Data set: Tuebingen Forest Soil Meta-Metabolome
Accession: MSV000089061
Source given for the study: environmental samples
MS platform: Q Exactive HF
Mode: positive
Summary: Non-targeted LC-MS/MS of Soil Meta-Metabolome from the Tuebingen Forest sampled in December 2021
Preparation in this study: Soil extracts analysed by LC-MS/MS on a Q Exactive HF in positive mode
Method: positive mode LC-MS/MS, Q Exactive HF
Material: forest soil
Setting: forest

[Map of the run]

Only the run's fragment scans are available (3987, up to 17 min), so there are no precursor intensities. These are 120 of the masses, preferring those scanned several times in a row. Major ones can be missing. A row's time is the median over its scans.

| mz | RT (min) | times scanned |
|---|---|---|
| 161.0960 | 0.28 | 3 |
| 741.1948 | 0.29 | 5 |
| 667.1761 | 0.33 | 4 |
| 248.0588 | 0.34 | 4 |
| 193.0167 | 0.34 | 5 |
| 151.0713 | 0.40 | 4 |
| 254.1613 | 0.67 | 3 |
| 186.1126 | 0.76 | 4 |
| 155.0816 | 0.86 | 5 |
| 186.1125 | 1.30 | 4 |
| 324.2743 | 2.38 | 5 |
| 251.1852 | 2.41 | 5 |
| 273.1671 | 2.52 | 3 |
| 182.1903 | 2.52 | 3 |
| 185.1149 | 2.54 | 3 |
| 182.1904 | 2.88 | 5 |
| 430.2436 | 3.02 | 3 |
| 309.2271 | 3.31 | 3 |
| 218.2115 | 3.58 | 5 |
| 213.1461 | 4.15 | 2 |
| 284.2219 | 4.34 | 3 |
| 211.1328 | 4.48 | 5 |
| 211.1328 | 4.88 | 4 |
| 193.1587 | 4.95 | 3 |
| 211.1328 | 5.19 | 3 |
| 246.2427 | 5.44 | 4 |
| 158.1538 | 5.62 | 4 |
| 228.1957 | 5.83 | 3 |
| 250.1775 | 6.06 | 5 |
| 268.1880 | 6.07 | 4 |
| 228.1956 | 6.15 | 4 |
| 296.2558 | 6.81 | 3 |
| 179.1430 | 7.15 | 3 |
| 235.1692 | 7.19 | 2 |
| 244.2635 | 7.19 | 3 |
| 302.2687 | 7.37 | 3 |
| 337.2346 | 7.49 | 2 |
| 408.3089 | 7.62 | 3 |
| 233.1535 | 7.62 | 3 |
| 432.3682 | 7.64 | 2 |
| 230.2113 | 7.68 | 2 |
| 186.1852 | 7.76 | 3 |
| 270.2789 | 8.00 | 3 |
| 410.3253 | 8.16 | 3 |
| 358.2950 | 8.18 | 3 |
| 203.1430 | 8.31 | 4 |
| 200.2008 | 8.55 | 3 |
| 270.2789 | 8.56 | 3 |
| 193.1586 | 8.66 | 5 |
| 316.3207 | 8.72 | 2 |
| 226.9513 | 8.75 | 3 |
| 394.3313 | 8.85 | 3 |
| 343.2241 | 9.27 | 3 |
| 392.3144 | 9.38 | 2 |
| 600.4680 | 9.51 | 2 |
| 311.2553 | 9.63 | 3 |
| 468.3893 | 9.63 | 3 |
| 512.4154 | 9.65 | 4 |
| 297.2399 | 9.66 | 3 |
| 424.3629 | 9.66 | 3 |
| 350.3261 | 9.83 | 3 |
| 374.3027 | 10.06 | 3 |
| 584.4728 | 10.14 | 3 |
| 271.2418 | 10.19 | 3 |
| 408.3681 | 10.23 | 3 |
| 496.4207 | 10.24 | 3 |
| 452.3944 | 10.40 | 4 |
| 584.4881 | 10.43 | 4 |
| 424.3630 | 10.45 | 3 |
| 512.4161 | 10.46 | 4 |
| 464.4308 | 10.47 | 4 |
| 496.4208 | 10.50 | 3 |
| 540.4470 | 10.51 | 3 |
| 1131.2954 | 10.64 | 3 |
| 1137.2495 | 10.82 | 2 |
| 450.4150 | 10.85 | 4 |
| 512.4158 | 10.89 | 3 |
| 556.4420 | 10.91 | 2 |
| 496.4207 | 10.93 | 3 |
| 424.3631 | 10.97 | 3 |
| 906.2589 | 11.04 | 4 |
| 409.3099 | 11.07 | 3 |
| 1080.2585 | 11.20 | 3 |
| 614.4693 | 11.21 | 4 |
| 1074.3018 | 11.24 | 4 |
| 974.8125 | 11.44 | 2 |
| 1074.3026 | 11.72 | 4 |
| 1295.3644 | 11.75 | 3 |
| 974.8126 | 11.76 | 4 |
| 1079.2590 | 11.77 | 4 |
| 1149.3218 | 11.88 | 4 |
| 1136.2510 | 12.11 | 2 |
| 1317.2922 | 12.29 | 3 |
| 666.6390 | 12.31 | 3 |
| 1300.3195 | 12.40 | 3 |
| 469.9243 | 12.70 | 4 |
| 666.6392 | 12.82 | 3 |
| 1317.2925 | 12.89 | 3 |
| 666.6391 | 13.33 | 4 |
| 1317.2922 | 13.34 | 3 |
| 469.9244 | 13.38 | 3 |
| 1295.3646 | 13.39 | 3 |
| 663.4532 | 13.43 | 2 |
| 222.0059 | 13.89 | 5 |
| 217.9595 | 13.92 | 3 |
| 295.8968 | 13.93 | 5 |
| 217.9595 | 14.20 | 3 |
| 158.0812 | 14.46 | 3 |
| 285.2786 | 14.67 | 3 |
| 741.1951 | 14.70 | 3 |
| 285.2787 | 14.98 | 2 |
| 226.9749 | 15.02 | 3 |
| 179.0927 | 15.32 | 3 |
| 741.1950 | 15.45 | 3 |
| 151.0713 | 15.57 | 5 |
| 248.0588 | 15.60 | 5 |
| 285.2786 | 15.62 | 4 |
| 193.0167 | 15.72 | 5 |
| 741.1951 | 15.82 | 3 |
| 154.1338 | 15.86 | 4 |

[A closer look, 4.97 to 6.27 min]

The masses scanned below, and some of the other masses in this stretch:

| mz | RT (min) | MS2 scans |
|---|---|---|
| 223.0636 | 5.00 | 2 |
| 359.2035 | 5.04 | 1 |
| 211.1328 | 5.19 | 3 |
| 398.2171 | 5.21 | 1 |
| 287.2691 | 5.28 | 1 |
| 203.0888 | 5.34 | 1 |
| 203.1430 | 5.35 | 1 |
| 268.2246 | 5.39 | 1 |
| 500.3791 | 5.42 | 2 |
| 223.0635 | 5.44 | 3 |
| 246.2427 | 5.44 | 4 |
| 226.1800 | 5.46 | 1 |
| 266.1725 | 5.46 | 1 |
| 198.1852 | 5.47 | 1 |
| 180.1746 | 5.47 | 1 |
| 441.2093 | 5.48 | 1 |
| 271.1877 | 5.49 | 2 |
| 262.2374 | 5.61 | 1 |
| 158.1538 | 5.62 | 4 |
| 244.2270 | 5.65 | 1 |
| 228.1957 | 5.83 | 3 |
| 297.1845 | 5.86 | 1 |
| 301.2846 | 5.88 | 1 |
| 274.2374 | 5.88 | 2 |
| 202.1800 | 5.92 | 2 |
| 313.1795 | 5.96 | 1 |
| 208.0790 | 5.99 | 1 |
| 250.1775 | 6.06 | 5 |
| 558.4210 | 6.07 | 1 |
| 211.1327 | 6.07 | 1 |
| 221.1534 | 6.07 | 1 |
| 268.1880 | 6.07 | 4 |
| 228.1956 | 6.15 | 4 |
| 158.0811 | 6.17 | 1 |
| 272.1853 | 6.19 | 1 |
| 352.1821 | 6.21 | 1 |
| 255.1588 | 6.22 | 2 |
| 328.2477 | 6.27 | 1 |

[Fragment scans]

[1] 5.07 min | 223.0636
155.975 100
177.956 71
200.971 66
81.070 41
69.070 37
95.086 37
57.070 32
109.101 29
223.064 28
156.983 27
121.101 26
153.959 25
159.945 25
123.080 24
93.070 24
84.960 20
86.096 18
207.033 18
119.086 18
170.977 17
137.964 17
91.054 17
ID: Low-mass fragments fit 119.086 C9H11+, 95.086 C7H11+, 93.070 C7H9+, 91.054 C7H7+, 81.070 C6H9+, 69.070 C5H9+, 57.070 C4H9+. Formula: undetermined. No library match.

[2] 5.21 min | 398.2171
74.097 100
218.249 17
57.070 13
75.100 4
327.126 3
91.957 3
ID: Tentative composition C20H32NO7+. A better scan would help confirm this. (p = 0.89).
Annotated peaks: 57.070 = C4H9+

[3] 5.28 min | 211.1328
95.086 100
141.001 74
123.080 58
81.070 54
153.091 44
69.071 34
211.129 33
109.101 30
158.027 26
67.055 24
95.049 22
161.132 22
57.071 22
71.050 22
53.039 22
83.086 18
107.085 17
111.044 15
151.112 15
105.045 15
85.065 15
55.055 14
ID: Mass differences fit C2H4O2 to 151.112. Low-mass fragments fit 123.080 C8H11O+, 111.044 C6H7O2+, 109.101 C8H13+, 107.085 C8H11+, 95.086 C7H11+, 95.049 C6H7O+, 85.065 C5H9O+, 83.086 C6H11+, 81.070 C6H9+, 71.050 C4H7O+, 69.071 C5H9+, 67.055 C5H7+, 55.055 C4H7+. Formula: undetermined. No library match.

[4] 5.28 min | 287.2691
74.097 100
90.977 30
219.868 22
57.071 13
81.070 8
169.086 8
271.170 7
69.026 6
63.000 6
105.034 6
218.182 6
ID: Likely formula C16H34N2O2 ([M+H]+, ion C16H35N2O2+). (p = 0.84).
Annotated peaks: 57.071 = C4H9+; 74.097 = C4H12N+; 81.070 = C6H9+

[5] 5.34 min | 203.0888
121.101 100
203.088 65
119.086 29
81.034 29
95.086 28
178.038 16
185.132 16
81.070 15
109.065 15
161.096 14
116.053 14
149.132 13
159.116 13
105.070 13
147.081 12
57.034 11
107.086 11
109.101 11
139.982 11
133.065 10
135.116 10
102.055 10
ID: Low-mass fragments fit 119.086 C9H11+, 105.070 C8H9+. Formula: undetermined. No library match.

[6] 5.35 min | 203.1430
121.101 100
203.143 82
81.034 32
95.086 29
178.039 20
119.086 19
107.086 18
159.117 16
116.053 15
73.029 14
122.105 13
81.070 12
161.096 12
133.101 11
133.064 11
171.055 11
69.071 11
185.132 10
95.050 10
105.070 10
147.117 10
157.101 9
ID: Composition C14H19O+; not identified further. (p = 1.00).
Annotated peaks: 69.071 = C5H9+; 81.034 = C5H5O+; 81.070 = C6H9+; 95.050 = C6H7O+; 95.086 = C7H11+; 105.070 = C8H9+; 107.086 = C8H11+; 119.086 = C9H11+; 121.101 = C9H13+; 133.101 = C10H13+; 147.117 = C11H15+; 157.101 = C12H13+; 159.117 = C12H15+; 161.096 = C11H13O+; 185.132 = C14H17+; 203.143 = C14H19O+ precursor

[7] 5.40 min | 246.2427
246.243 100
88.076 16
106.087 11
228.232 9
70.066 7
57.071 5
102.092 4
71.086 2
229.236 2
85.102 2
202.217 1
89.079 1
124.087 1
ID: Composition C14H32NO2+; not identified further. (p = 1.00).
Annotated peaks: 57.071 = C4H9+; 71.086 = C5H11+; 85.102 = C6H13+; 202.217 = C12H28NO+; 228.232 = C14H30NO+; 246.243 = C14H32NO2+ precursor

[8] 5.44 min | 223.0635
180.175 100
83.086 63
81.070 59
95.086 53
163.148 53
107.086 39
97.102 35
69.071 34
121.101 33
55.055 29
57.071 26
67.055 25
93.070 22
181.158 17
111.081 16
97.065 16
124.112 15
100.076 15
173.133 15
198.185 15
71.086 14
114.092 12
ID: Low-mass fragments fit 111.081 C7H11O+, 107.086 C8H11+, 97.102 C7H13+, 97.065 C6H9O+, 95.086 C7H11+, 93.070 C7H9+, 83.086 C6H11+, 81.070 C6H9+, 71.086 C5H11+, 69.071 C5H9+, 67.055 C5H7+. Formula: undetermined. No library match.

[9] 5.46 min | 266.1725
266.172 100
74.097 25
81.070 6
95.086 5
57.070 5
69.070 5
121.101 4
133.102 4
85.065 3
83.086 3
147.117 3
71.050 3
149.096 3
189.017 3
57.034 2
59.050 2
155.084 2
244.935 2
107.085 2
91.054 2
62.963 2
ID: Composition C13H25NNaO3+; not identified further. This ion alone may not settle the call. (p = 0.98).
Annotated peaks: 57.034 = C3H5O+; 57.070 = C4H9+; 59.050 = C3H7O+; 69.070 = C5H9+; 71.050 = C4H7O+; 74.097 = C4H12N+; 81.070 = C6H9+; 83.086 = C6H11+; 85.065 = C5H9O+; 91.054 = C7H7+; 95.086 = C7H11+; 107.085 = C8H11+; 121.101 = C9H13+; 133.102 = C10H13+; 147.117 = C11H15+; 149.096 = C10H13O+; 266.172 = C13H25NNaO3+ precursor

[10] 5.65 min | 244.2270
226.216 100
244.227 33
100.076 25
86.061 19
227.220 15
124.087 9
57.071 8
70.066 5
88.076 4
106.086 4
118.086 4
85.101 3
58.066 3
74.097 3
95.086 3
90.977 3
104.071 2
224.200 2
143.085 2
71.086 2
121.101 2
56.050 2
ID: Likely formula C14H29NO2 ([M+H]+, ion C14H30NO2+). (p = 0.92).
Annotated peaks: 57.071 = C4H9+; 70.066 = C4H8N+; 86.061 = C4H8NO+; 88.076 = C4H10NO+; 100.076 = C5H10NO+; 106.086 = C4H12NO2+; 226.216 = C14H28NO+; 244.227 = C14H30NO2+ precursor

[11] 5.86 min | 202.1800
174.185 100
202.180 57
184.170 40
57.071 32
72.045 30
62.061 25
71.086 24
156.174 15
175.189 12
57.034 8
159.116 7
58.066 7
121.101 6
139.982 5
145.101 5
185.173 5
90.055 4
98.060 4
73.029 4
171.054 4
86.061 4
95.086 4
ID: Likely formula C11H23NO2 ([M+H]+, ion C11H24NO2+). (p = 0.97). Class: Carboxylic acids and derivatives.
Chance of each structure for C11H23NO2 [M+H]+: CCCCCCCCN(C=O)CCO (in silico) 19%; none of these 81%
Annotated peaks: 57.034 = C3H5O+; 57.071 = C4H9+; 58.066 = C3H8N+; 62.061 = C2H8NO+; 71.086 = C5H11+; 72.045 = C3H6NO+; 73.029 = C3H5O2+; 90.055 = C3H8NO2+; 98.060 = C5H8NO+; 121.101 = C9H13+; 156.174 = C10H22N+; 174.185 = C10H24NO+; 184.170 = C11H22NO+; 202.180 = C11H24NO2+ precursor

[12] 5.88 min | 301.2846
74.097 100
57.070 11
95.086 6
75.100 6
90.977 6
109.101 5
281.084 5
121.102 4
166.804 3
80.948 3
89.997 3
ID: Ranked ion formulas (unconfirmed): C17H37N2O2+ 0.63. Top candidate: [M+H]+ of C17H36N2O2. Under C17H37N2O2+: assigned ions: 109.101 C8H13+, 95.086 C7H11+, 74.097 C4H12N+, 57.070 C4H9+. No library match.

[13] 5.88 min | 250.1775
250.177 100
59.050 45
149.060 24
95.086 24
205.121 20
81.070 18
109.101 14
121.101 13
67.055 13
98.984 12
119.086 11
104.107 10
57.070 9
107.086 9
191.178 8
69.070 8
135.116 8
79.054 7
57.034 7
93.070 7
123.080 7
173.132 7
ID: Composition C13H25NNaO2+; not identified further. This ion alone may not settle the call. (p = 0.98).
Annotated peaks: 57.034 = C3H5O+; 57.070 = C4H9+; 59.050 = C3H7O+; 67.055 = C5H7+; 69.070 = C5H9+; 79.054 = C6H7+; 81.070 = C6H9+; 93.070 = C7H9+; 95.086 = C7H11+; 104.107 = C5H14NO+; 107.086 = C8H11+; 109.101 = C8H13+; 119.086 = C9H11+; 121.101 = C9H13+; 123.080 = C8H11O+; 135.116 = C10H15+; 205.121 = C11H18NaO2+; 250.177 = C13H25NNaO2+ precursor

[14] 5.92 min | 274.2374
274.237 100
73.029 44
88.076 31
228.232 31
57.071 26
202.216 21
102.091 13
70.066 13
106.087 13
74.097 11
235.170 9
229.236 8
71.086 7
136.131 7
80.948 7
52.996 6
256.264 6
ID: Tentative composition C15H32NO3+. (p = 0.77).
Annotated peaks: 57.071 = C4H9+; 70.066 = C4H8N+; 71.086 = C5H11+; 73.029 = C3H5O2+; 74.097 = C4H12N+; 88.076 = C4H10NO+; 102.091 = C5H12NO+; 106.087 = C4H12NO2+; 202.216 = C12H28NO+; 228.232 = C14H30NO+; 274.237 = C15H32NO3+ precursor

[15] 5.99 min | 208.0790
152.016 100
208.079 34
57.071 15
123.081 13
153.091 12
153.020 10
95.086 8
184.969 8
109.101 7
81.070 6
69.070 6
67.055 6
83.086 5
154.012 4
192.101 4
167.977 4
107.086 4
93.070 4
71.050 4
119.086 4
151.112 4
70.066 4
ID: Likely formula C11H13NOS ([M+H]+, ion C11H14NOS+). (p = 0.96).
Annotated peaks: 57.071 = C4H9+; 67.055 = C5H7+; 69.070 = C5H9+; 81.070 = C6H9+; 83.086 = C6H11+; 95.086 = C7H11+; 109.101 = C8H13+; 123.081 = C8H11O+; 152.016 = C7H6NOS+; 208.079 = C11H14NOS+ precursor

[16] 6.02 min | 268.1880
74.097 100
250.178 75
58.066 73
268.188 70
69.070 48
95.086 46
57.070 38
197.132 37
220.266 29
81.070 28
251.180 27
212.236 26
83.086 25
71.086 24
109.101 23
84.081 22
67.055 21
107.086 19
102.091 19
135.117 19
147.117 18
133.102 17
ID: Mass differences fit H2O to 250.178. Low-mass fragments fit 102.091 C5H12NO+, 84.081 C5H10N+, 83.086 C6H11+, 74.097 C4H12N+, 71.086 C5H11+, 69.070 C5H9+, 67.055 C5H7+, 57.070 C4H9+. Formula: undetermined. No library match.

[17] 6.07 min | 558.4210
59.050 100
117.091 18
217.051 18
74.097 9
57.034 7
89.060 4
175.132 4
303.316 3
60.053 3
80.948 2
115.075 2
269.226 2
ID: Best structure, with high confidence: PPG (9), CC(O)COC(C)COC(C)COC(C)COC(C)COC(C)COC(C)COC(C)COC(C)CO (C27H56O10, [M+NH4]+). (p = 0.95). Class: Organooxygen compounds.
Chance of each structure for C27H56O10 [M+NH4]+: PPG (9), CC(O)COC(C)COC(C)COC(C)COC(C)COC(C)COC(C)COC(C)COC(C)CO 95%; none of these 5%
Annotated peaks: 57.034 = C3H5O+; 59.050 = C3H7O+; 89.060 = C4H9O2+ (*COC(C)CO); 117.091 = C6H13O2+

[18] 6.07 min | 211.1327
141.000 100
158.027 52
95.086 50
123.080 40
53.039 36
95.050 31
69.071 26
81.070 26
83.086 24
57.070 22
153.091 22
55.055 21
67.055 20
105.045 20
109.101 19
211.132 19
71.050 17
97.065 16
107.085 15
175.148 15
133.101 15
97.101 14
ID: Low-mass fragments fit 123.080 C8H11O+, 109.101 C8H13+, 107.085 C8H11+, 97.101 C7H13+, 97.065 C6H9O+, 95.086 C7H11+, 95.050 C6H7O+, 83.086 C6H11+, 81.070 C6H9+, 71.050 C4H7O+, 69.071 C5H9+, 67.055 C5H7+, 57.070 C4H9+, 55.055 C4H7+. Formula: undetermined. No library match.

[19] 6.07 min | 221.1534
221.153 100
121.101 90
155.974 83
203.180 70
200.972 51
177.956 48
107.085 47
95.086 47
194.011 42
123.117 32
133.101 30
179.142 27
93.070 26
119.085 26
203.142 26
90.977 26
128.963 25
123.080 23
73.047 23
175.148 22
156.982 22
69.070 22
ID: Composition C14H21O2+; not identified further.

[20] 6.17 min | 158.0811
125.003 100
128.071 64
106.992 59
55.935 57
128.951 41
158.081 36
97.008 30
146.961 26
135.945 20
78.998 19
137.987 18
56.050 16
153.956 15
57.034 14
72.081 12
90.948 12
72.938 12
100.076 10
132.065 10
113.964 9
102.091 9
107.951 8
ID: Composition C7H12NO3+; not identified further. Possibly formed in the source. Some main peaks are unassigned, so the spectrum may be mixed.

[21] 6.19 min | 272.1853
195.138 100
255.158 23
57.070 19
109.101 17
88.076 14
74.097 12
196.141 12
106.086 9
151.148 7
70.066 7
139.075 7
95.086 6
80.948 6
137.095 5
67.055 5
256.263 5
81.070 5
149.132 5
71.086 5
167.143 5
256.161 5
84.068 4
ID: Likely formula C14H22O4 ([M+NH4]+, ion C14H26NO4+). (p = 0.94).
Chance of each structure for C14H22O4 [M+NH4]+: CCC1(C(C)C)OC(=O)C(=C(C)OC(C)=O)C1C 16%; CC(C)(C)CC(C)(C)C1=CC(=O)OC1CC(=O)O 6%; CCC1(CC)OC(=O)C(=C(C)OC(C)=O)C1(C)C 5%; none of these 73%
Annotated peaks: 57.070 = C4H9+; 67.055 = C5H7+; 71.086 = C5H11+; 81.070 = C6H9+; 95.086 = C7H11+; 109.101 = C8H13+; 139.075 = C8H11O2+; 149.132 = C11H17+; 151.148 = C11H19+; 167.143 = C11H19O+; 195.138 = C12H19O2+

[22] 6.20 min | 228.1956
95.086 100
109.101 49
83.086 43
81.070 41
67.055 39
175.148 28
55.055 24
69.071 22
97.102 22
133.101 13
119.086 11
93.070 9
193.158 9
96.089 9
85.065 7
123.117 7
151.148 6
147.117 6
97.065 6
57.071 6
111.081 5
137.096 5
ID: Composition C13H26NO2+; not identified further. (p = 1.00). Class: Fatty Acyls.
Annotated peaks: 55.055 = C4H7+; 57.071 = C4H9+; 67.055 = C5H7+; 69.071 = C5H9+; 81.070 = C6H9+; 83.086 = C6H11+; 85.065 = C5H9O+; 93.070 = C7H9+; 95.086 = C7H11+; 97.065 = C6H9O+; 97.102 = C7H13+; 109.101 = C8H13+; 111.081 = C7H11O+; 119.086 = C9H11+; 123.117 = C9H15+; 133.101 = C10H13+; 147.117 = C11H15+; 151.148 = C11H19+; 175.148 = C13H19+; 193.158 = C13H21O+

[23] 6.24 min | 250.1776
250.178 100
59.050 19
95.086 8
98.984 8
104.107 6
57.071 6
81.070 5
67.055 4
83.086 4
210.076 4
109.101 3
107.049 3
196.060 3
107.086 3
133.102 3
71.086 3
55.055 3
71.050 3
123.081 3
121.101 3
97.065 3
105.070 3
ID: Composition C13H25NNaO2+; not identified further. This ion alone may not settle the call. (p = 0.94).
Annotated peaks: 55.055 = C4H7+; 57.071 = C4H9+; 59.050 = C3H7O+; 67.055 = C5H7+; 71.050 = C4H7O+; 71.086 = C5H11+; 81.070 = C6H9+; 83.086 = C6H11+; 95.086 = C7H11+; 97.065 = C6H9O+; 104.107 = C5H14NO+; 105.070 = C8H9+; 107.049 = C7H7O+; 107.086 = C8H11+; 109.101 = C8H13+; 121.101 = C9H13+; 123.081 = C8H11O+; 133.102 = C10H13+; 250.178 = C13H25NNaO2+ precursor

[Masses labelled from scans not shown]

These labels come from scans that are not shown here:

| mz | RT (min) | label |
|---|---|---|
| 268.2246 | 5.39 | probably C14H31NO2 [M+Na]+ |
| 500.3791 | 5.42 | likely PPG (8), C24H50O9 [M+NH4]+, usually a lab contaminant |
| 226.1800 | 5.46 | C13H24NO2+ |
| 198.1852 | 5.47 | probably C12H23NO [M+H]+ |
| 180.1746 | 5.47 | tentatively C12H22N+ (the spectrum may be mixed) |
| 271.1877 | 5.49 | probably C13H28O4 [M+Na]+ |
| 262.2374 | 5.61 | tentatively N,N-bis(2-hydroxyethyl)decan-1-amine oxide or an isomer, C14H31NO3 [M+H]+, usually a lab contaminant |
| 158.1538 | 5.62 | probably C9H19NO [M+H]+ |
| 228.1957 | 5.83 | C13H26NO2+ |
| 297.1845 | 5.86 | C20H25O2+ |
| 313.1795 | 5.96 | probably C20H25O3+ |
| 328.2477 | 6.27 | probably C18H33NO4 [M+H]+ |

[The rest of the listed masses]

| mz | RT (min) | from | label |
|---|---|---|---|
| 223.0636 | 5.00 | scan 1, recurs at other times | unknown (perhaps background, or a peak's tail) |
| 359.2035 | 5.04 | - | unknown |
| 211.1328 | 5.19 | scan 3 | unknown |
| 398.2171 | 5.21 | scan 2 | tentatively C20H32NO7+ |
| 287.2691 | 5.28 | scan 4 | probably C16H34N2O2 [M+H]+ |
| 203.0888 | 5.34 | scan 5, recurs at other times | unknown (perhaps background, or a peak's tail) |
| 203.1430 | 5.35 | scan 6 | C14H19O+ |
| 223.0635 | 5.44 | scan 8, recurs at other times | unknown (perhaps background, or a peak's tail) |
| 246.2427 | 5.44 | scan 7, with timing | probably [M+H]+ of the molecule that gives 268.2246 (C14H31NO2) |
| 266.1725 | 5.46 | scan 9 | probably C13H25NNaO3+ |
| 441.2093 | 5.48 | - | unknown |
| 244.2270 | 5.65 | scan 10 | probably C14H29NO2 [M+H]+ |
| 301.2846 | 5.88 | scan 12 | unknown |
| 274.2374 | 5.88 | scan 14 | tentatively C15H32NO3+ |
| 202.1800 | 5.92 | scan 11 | probably C11H23NO2 [M+H]+ |
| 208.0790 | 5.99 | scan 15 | probably C11H13NOS [M+H]+ |
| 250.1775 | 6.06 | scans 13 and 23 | probably C13H25NNaO2+ |
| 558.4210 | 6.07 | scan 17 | PPG (9), C27H56O10 [M+NH4]+, usually a lab contaminant |
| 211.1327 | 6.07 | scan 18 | unknown |
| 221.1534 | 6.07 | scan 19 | probably C14H21O2+ |
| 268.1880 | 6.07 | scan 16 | unknown |
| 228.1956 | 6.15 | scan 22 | C13H26NO2+ |
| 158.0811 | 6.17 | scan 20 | probably C7H12NO3+ (the spectrum may be mixed) |
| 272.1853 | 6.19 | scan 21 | probably C14H22O4 [M+NH4]+ |
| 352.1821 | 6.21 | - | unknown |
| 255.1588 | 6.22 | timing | probably [M+H]+ of the molecule that gives 272.1853 (C14H22O4) |

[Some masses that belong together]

- At 5.39 min, 2 masses probably come from one molecule, C14H31NO2: 268.2246 [M+Na]+ and 246.2427 [M+H]+.
- At 6.19 min, 2 masses probably come from one molecule, C14H22O4: 272.1853 [M+NH4]+ and 255.1588 [M+H]+.